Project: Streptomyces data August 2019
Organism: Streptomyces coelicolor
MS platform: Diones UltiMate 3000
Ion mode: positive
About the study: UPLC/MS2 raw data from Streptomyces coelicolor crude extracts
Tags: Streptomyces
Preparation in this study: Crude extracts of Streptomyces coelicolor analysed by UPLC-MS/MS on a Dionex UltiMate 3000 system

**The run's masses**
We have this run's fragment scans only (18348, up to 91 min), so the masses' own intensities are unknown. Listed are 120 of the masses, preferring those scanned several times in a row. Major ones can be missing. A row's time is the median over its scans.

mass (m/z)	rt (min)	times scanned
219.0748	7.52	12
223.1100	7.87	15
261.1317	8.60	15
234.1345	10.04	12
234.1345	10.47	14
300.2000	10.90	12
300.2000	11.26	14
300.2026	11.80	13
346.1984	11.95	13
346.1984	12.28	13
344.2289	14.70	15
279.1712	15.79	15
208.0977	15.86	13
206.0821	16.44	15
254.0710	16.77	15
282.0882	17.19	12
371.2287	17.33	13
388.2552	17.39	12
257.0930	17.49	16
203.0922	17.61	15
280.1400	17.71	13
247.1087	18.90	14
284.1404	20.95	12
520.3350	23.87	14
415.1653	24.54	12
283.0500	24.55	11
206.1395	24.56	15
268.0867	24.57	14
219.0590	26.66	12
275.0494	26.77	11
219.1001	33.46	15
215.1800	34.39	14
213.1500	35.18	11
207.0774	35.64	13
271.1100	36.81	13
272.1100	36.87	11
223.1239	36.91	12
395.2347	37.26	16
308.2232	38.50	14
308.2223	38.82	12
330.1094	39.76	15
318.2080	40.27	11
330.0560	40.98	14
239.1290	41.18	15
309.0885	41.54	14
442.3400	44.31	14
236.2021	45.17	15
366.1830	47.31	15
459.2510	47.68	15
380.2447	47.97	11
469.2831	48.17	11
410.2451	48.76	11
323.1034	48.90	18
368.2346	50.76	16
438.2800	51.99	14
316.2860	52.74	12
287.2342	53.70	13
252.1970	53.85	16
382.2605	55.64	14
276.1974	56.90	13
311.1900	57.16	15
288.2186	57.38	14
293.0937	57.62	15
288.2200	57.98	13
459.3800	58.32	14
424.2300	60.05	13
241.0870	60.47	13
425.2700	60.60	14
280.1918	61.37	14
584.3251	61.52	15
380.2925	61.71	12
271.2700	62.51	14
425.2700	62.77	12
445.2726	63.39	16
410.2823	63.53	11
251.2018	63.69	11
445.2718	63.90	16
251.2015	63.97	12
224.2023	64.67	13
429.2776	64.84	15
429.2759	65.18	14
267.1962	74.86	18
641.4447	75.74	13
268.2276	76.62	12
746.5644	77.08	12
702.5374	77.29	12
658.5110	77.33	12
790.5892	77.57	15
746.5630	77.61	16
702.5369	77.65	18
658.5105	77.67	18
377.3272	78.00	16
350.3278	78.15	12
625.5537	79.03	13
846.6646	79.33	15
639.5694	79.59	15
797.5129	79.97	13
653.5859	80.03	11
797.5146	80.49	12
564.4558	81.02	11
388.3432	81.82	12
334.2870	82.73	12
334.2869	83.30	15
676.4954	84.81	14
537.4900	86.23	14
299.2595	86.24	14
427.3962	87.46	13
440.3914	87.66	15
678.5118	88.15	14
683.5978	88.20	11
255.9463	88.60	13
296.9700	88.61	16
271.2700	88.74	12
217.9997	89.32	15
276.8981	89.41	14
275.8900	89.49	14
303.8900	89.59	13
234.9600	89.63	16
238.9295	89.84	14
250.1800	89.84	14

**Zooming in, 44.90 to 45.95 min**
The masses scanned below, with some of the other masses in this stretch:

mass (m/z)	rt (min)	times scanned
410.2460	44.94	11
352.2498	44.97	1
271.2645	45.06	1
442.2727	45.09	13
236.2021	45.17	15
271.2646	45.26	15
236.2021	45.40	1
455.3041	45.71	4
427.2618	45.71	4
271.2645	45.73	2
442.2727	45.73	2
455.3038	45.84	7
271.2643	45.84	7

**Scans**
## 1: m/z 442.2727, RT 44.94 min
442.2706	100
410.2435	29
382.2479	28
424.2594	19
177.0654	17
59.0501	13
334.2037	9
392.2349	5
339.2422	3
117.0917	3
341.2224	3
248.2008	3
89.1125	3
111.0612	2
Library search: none. No confident formula. By mass alone: 117.0917 C6H13O2+, 59.0501 C3H7O+.

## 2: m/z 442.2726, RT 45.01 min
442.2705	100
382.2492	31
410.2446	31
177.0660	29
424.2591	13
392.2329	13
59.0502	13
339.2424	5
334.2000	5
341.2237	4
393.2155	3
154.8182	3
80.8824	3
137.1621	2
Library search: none. No confident formula. By mass alone: 59.0502 C3H7O+.

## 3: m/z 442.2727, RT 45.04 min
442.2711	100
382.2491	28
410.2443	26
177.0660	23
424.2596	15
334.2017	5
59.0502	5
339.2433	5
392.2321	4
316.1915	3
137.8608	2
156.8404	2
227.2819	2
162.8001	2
Ion formula probably C25H36N3O4+. The call may need more than this one scan.

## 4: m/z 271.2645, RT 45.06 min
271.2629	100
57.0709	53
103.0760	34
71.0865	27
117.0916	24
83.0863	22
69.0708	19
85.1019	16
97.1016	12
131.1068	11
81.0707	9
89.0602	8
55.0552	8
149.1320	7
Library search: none. No confident formula. By mass alone: 117.0916 C6H13O2+, 103.0760 C5H11O2+, 97.1016 C7H13+, 89.0602 C4H9O2+, 85.1019 C6H13+, 83.0863 C6H11+, 71.0865 C5H11+, 69.0708 C5H9+, 55.0552 C4H7+. Possible markers: 89.0602 (polyethylene glycol unit).

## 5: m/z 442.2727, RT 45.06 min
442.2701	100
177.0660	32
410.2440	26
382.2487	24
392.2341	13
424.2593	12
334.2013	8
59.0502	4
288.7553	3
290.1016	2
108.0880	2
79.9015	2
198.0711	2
Ion formula probably C25H36N3O4+. The call may need more than this one scan.

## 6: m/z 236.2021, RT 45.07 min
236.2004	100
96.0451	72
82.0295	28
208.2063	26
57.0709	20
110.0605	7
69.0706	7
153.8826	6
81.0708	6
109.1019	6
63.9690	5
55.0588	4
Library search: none. No confident formula. By mass alone: 110.0605 C6H8NO+, 109.1019 C8H13+, 96.0451 C5H6NO+, 82.0295 C4H4NO+, 81.0708 C6H9+, 69.0706 C5H9+.

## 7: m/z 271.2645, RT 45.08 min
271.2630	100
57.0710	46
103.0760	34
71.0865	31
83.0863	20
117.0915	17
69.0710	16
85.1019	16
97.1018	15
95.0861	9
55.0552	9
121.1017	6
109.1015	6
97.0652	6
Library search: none. No confident formula. By mass alone: 117.0915 C6H13O2+, 103.0760 C5H11O2+, 97.1018 C7H13+, 85.1019 C6H13+, 83.0863 C6H11+, 71.0865 C5H11+, 69.0710 C5H9+, 55.0552 C4H7+.

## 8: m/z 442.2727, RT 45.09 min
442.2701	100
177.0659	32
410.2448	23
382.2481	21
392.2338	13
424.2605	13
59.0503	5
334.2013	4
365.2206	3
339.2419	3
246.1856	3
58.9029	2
Ion formula probably C25H36N3O4+. The call may need more than this one scan.

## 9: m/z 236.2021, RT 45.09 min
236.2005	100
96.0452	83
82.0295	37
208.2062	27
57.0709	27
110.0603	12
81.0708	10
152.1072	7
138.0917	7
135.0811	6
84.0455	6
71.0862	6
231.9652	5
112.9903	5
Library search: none. No confident formula. By mass alone: 135.0811 C9H11O+, 96.0452 C5H6NO+, 84.0455 C4H6NO+, 82.0295 C4H4NO+, 81.0708 C6H9+, 71.0862 C5H11+, 57.0709 C4H9+.

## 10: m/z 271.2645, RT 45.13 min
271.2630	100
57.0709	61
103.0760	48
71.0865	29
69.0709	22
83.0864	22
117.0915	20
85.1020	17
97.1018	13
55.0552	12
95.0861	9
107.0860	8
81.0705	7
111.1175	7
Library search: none. No confident formula. By mass alone: 117.0915 C6H13O2+, 111.1175 C8H15+, 103.0760 C5H11O2+, 97.1018 C7H13+, 85.1020 C6H13+, 83.0864 C6H11+, 71.0865 C5H11+, 69.0709 C5H9+, 55.0552 C4H7+.

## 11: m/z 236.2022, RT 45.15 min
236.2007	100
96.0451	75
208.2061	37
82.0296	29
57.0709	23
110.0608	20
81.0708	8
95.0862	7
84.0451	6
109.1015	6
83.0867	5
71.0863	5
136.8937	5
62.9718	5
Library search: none. No confident formula. By mass alone: 110.0608 C6H8NO+, 109.1015 C8H13+, 96.0451 C5H6NO+, 95.0862 C7H11+, 84.0451 C4H6NO+, 82.0296 C4H4NO+, 81.0708 C6H9+, 71.0863 C5H11+, 57.0709 C4H9+.

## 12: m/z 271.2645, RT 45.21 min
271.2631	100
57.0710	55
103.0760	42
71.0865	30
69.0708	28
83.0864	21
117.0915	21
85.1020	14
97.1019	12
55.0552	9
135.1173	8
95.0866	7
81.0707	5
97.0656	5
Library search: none. No confident formula. By mass alone: 117.0915 C6H13O2+, 103.0760 C5H11O2+, 97.1019 C7H13+, 85.1020 C6H13+, 83.0864 C6H11+, 71.0865 C5H11+, 69.0708 C5H9+.

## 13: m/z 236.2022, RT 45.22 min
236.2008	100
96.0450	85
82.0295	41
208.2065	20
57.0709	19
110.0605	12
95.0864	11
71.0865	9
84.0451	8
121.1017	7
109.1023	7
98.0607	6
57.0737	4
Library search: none. Tentative formulas, best first: C15H26NO+ 0.86. The first would be C15H25NO as [M+H]+. Under C15H26NO+: peaks explained: 208.2065 C14H26N+, 121.1017 C9H13+, 110.0605 C6H8NO+, 109.1023 C8H13+, 98.0607 C5H8NO+, 96.0450 C5H6NO+, 95.0864 C7H11+, 84.0451 C4H6NO+, 82.0295 C4H4NO+, 71.0865 C5H11+, 57.0709 C4H9+. Neutral losses: CO to 208.2065.

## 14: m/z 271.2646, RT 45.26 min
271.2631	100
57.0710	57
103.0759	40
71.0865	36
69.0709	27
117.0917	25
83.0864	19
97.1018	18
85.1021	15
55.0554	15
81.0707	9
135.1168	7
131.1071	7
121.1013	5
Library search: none. No confident formula. By mass alone: 117.0917 C6H13O2+, 103.0759 C5H11O2+, 97.1018 C7H13+, 85.1021 C6H13+, 83.0864 C6H11+, 71.0865 C5H11+, 69.0709 C5H9+.

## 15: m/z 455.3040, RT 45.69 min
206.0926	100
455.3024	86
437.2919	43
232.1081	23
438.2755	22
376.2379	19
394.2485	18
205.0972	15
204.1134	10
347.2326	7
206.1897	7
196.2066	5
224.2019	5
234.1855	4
Composition C26H39N4O3+; not identified further.

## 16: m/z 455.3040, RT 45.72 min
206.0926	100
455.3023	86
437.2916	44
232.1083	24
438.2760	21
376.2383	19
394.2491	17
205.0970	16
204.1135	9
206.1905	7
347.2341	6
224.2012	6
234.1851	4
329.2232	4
Composition C26H39N4O3+; not identified further.

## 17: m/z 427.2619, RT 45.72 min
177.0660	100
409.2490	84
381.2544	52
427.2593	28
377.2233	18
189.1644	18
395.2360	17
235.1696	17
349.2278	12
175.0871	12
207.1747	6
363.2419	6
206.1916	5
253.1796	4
Ion formula probably C25H35N2O4+.
Annotated peaks: 175.0871: C10H11N2O+; 177.0660: C9H9N2O2+; 189.1644: C14H21+; 206.1916: C14H24N+; 207.1747: C14H23O+; 349.2278: C20H31NO4+•; 377.2233: C24H29N2O2+; 381.2544: C24H33N2O2+ (loss of CH2O2); 395.2360: C24H31N2O3+ (loss of CH4O); 427.2593: C25H35N2O4+ precursor

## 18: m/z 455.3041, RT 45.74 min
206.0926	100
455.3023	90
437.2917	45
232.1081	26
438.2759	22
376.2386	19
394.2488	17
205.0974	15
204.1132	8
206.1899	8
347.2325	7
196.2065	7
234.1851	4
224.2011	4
Composition C26H39N4O3+; not identified further.

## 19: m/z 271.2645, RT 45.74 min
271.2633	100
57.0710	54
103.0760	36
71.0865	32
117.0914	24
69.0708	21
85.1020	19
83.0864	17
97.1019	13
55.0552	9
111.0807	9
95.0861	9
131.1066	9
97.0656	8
Ion C17H35O2+, likely [M+H]+ of C17H34O2; structure open.
Candidates for C17H34O2 [M+H]+, with the chance of each: Methyl hexadecanoate, CCCCCCCCCCCCCCCC(=O)OC, p=38%; not listed, p=62%
Annotated peaks: 55.0552: C4H7+; 57.0710: C4H9+; 69.0708: C5H9+; 71.0865: C5H11+; 83.0864: C6H11+; 85.1020: C6H13+; 95.0861: C7H11+; 97.0656: C6H9O+; 97.1019: C7H13+; 103.0760: C5H11O2+; 111.0807: C7H11O+; 117.0914: C6H13O2+; 131.1066: C7H15O2+; 271.2633: C17H35O2+ precursor

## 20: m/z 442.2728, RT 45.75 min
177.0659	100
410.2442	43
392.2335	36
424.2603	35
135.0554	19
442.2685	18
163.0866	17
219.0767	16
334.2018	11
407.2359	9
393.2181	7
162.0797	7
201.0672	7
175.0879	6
Ion formula probably C25H36N3O4+.
Annotated peaks: 135.0554: C7H7N2O+; 163.0866: C9H11N2O+; 175.0879: C10H11N2O+; 177.0659: C9H9N2O2+; 201.0672: C11H9N2O2+; 393.2181: C24H29N2O3+; 407.2359: C25H31N2O3+ (loss of H2O + NH3); 424.2603: C25H34N3O3+ (loss of H2O); 442.2685: C25H36N3O4+ precursor

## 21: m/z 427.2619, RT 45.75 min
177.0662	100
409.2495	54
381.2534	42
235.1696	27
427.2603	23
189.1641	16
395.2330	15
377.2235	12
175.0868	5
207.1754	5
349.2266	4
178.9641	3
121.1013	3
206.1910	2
Ion formula probably C25H35N2O4+.
Annotated peaks: 175.0868: C10H11N2O+; 177.0662: C9H9N2O2+; 189.1641: C14H21+; 207.1754: C14H23O+; 377.2235: C24H29N2O2+; 409.2495: C25H33N2O3+ (loss of H2O); 427.2603: C25H35N2O4+ precursor

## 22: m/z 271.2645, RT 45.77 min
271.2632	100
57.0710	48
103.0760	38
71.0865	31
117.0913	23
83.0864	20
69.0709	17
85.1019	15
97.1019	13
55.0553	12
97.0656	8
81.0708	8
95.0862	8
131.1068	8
Ion C17H35O2+, likely [M+H]+ of C17H34O2; structure open.
Candidates for C17H34O2 [M+H]+, with the chance of each: Methyl hexadecanoate, CCCCCCCCCCCCCCCC(=O)OC, p=38%; not listed, p=62%
Annotated peaks: 55.0553: C4H7+; 57.0710: C4H9+; 69.0709: C5H9+; 71.0865: C5H11+; 81.0708: C6H9+; 83.0864: C6H11+; 85.1019: C6H13+; 95.0862: C7H11+; 97.0656: C6H9O+; 97.1019: C7H13+; 103.0760: C5H11O2+; 117.0913: C6H13O2+; 131.1068: C7H15O2+; 271.2632: C17H35O2+ precursor

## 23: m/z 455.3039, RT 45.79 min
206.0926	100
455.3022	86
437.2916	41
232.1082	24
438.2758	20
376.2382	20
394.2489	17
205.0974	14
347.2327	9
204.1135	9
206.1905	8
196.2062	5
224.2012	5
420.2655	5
Composition C26H39N4O3+; not identified further.

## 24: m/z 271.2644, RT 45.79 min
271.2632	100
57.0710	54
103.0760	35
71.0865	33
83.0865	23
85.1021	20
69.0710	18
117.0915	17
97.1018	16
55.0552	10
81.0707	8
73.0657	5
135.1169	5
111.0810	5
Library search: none. No confident formula. By mass alone: 117.0915 C6H13O2+, 103.0760 C5H11O2+, 97.1018 C7H13+, 85.1021 C6H13+, 83.0865 C6H11+, 73.0657 C4H9O+, 71.0865 C5H11+, 69.0710 C5H9+, 55.0552 C4H7+.

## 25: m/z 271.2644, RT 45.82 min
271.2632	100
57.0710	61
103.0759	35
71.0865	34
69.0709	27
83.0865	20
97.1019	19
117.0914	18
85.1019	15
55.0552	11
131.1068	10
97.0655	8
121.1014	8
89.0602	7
Ion C17H35O2+, likely [M+H]+ of C17H34O2; structure open.
Candidates for C17H34O2 [M+H]+, with the chance of each: Methyl hexadecanoate, CCCCCCCCCCCCCCCC(=O)OC, p=38%; not listed, p=62%
Annotated peaks: 55.0552: C4H7+; 57.0710: C4H9+; 69.0709: C5H9+; 71.0865: C5H11+; 83.0865: C6H11+; 85.1019: C6H13+; 97.0655: C6H9O+; 97.1019: C7H13+; 103.0759: C5H11O2+; 117.0914: C6H13O2+; 121.1014: C9H13+; 131.1068: C7H15O2+; 271.2632: C17H35O2+ precursor

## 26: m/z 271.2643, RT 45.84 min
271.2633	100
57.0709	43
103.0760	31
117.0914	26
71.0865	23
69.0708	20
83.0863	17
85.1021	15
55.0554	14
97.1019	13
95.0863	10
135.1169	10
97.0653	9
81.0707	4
Ion C17H35O2+, likely [M+H]+ of C17H34O2; structure open.
Candidates for C17H34O2 [M+H]+, with the chance of each: Methyl hexadecanoate, CCCCCCCCCCCCCCCC(=O)OC, p=38%; not listed, p=62%
Annotated peaks: 55.0554: C4H7+; 57.0709: C4H9+; 69.0708: C5H9+; 71.0865: C5H11+; 81.0707: C6H9+; 83.0863: C6H11+; 85.1021: C6H13+; 95.0863: C7H11+; 97.0653: C6H9O+; 97.1019: C7H13+; 103.0760: C5H11O2+; 117.0914: C6H13O2+; 135.1169: C10H15+; 271.2633: C17H35O2+ precursor

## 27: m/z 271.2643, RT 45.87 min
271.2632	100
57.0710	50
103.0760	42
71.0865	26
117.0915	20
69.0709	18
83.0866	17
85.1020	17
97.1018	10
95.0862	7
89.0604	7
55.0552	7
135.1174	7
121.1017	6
Ion C17H35O2+, likely [M+H]+ of C17H34O2; structure open. Class: Fatty Acyls.
Candidates for C17H34O2 [M+H]+, with the chance of each: Methyl hexadecanoate, CCCCCCCCCCCCCCCC(=O)OC, p=38%; not listed, p=62%
Annotated peaks: 55.0552: C4H7+; 57.0710: C4H9+; 69.0709: C5H9+; 71.0865: C5H11+; 83.0866: C6H11+; 85.1020: C6H13+; 95.0862: C7H11+; 97.1018: C7H13+; 103.0760: C5H11O2+; 117.0915: C6H13O2+; 121.1017: C9H13+; 135.1174: C10H15+; 271.2632: C17H35O2+ precursor

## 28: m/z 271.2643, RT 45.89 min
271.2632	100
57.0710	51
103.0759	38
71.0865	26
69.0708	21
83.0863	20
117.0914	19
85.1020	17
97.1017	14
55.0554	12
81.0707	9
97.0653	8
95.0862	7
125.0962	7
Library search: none. No confident formula. By mass alone: 117.0914 C6H13O2+, 103.0759 C5H11O2+, 97.1017 C7H13+, 85.1020 C6H13+, 83.0863 C6H11+, 71.0865 C5H11+, 69.0708 C5H9+.

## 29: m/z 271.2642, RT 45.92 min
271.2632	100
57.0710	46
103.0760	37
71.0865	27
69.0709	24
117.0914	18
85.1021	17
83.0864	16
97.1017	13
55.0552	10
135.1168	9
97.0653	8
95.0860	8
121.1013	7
Ion C17H35O2+, likely [M+H]+ of C17H34O2; structure open. Class: Fatty Acyls.
Candidates for C17H34O2 [M+H]+, with the chance of each: Methyl hexadecanoate, CCCCCCCCCCCCCCCC(=O)OC, p=38%; not listed, p=62%
Annotated peaks: 55.0552: C4H7+; 57.0710: C4H9+; 69.0709: C5H9+; 71.0865: C5H11+; 83.0864: C6H11+; 85.1021: C6H13+; 95.0860: C7H11+; 97.0653: C6H9O+; 97.1017: C7H13+; 103.0760: C5H11O2+; 117.0914: C6H13O2+; 121.1013: C9H13+; 135.1168: C10H15+; 271.2632: C17H35O2+ precursor

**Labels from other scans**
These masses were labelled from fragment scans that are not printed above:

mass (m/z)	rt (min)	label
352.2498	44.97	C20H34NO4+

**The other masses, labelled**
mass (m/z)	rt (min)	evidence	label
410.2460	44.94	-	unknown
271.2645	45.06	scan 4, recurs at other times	unknown (perhaps background, or a peak's tail)
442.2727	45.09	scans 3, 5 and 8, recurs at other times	tentatively C25H36N3O4+ (perhaps background, or a peak's tail)
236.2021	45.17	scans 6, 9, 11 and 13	unknown
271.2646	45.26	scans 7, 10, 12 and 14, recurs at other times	unknown (perhaps background, or a peak's tail)
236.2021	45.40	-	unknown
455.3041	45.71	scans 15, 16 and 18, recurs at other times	probably C26H39N4O3+ (perhaps background, or a peak's tail)
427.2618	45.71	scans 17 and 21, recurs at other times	tentatively C25H35N2O4+ (perhaps background, or a peak's tail)
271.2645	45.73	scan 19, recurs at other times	probably C17H34O2 [M+H]+ (perhaps background, or a peak's tail)
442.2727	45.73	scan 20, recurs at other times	tentatively C25H36N3O4+ (perhaps background, or a peak's tail)
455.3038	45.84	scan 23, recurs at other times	probably C26H39N4O3+ (perhaps background, or a peak's tail)
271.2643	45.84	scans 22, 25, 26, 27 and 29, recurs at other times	probably C17H34O2 [M+H]+ (perhaps background, or a peak's tail)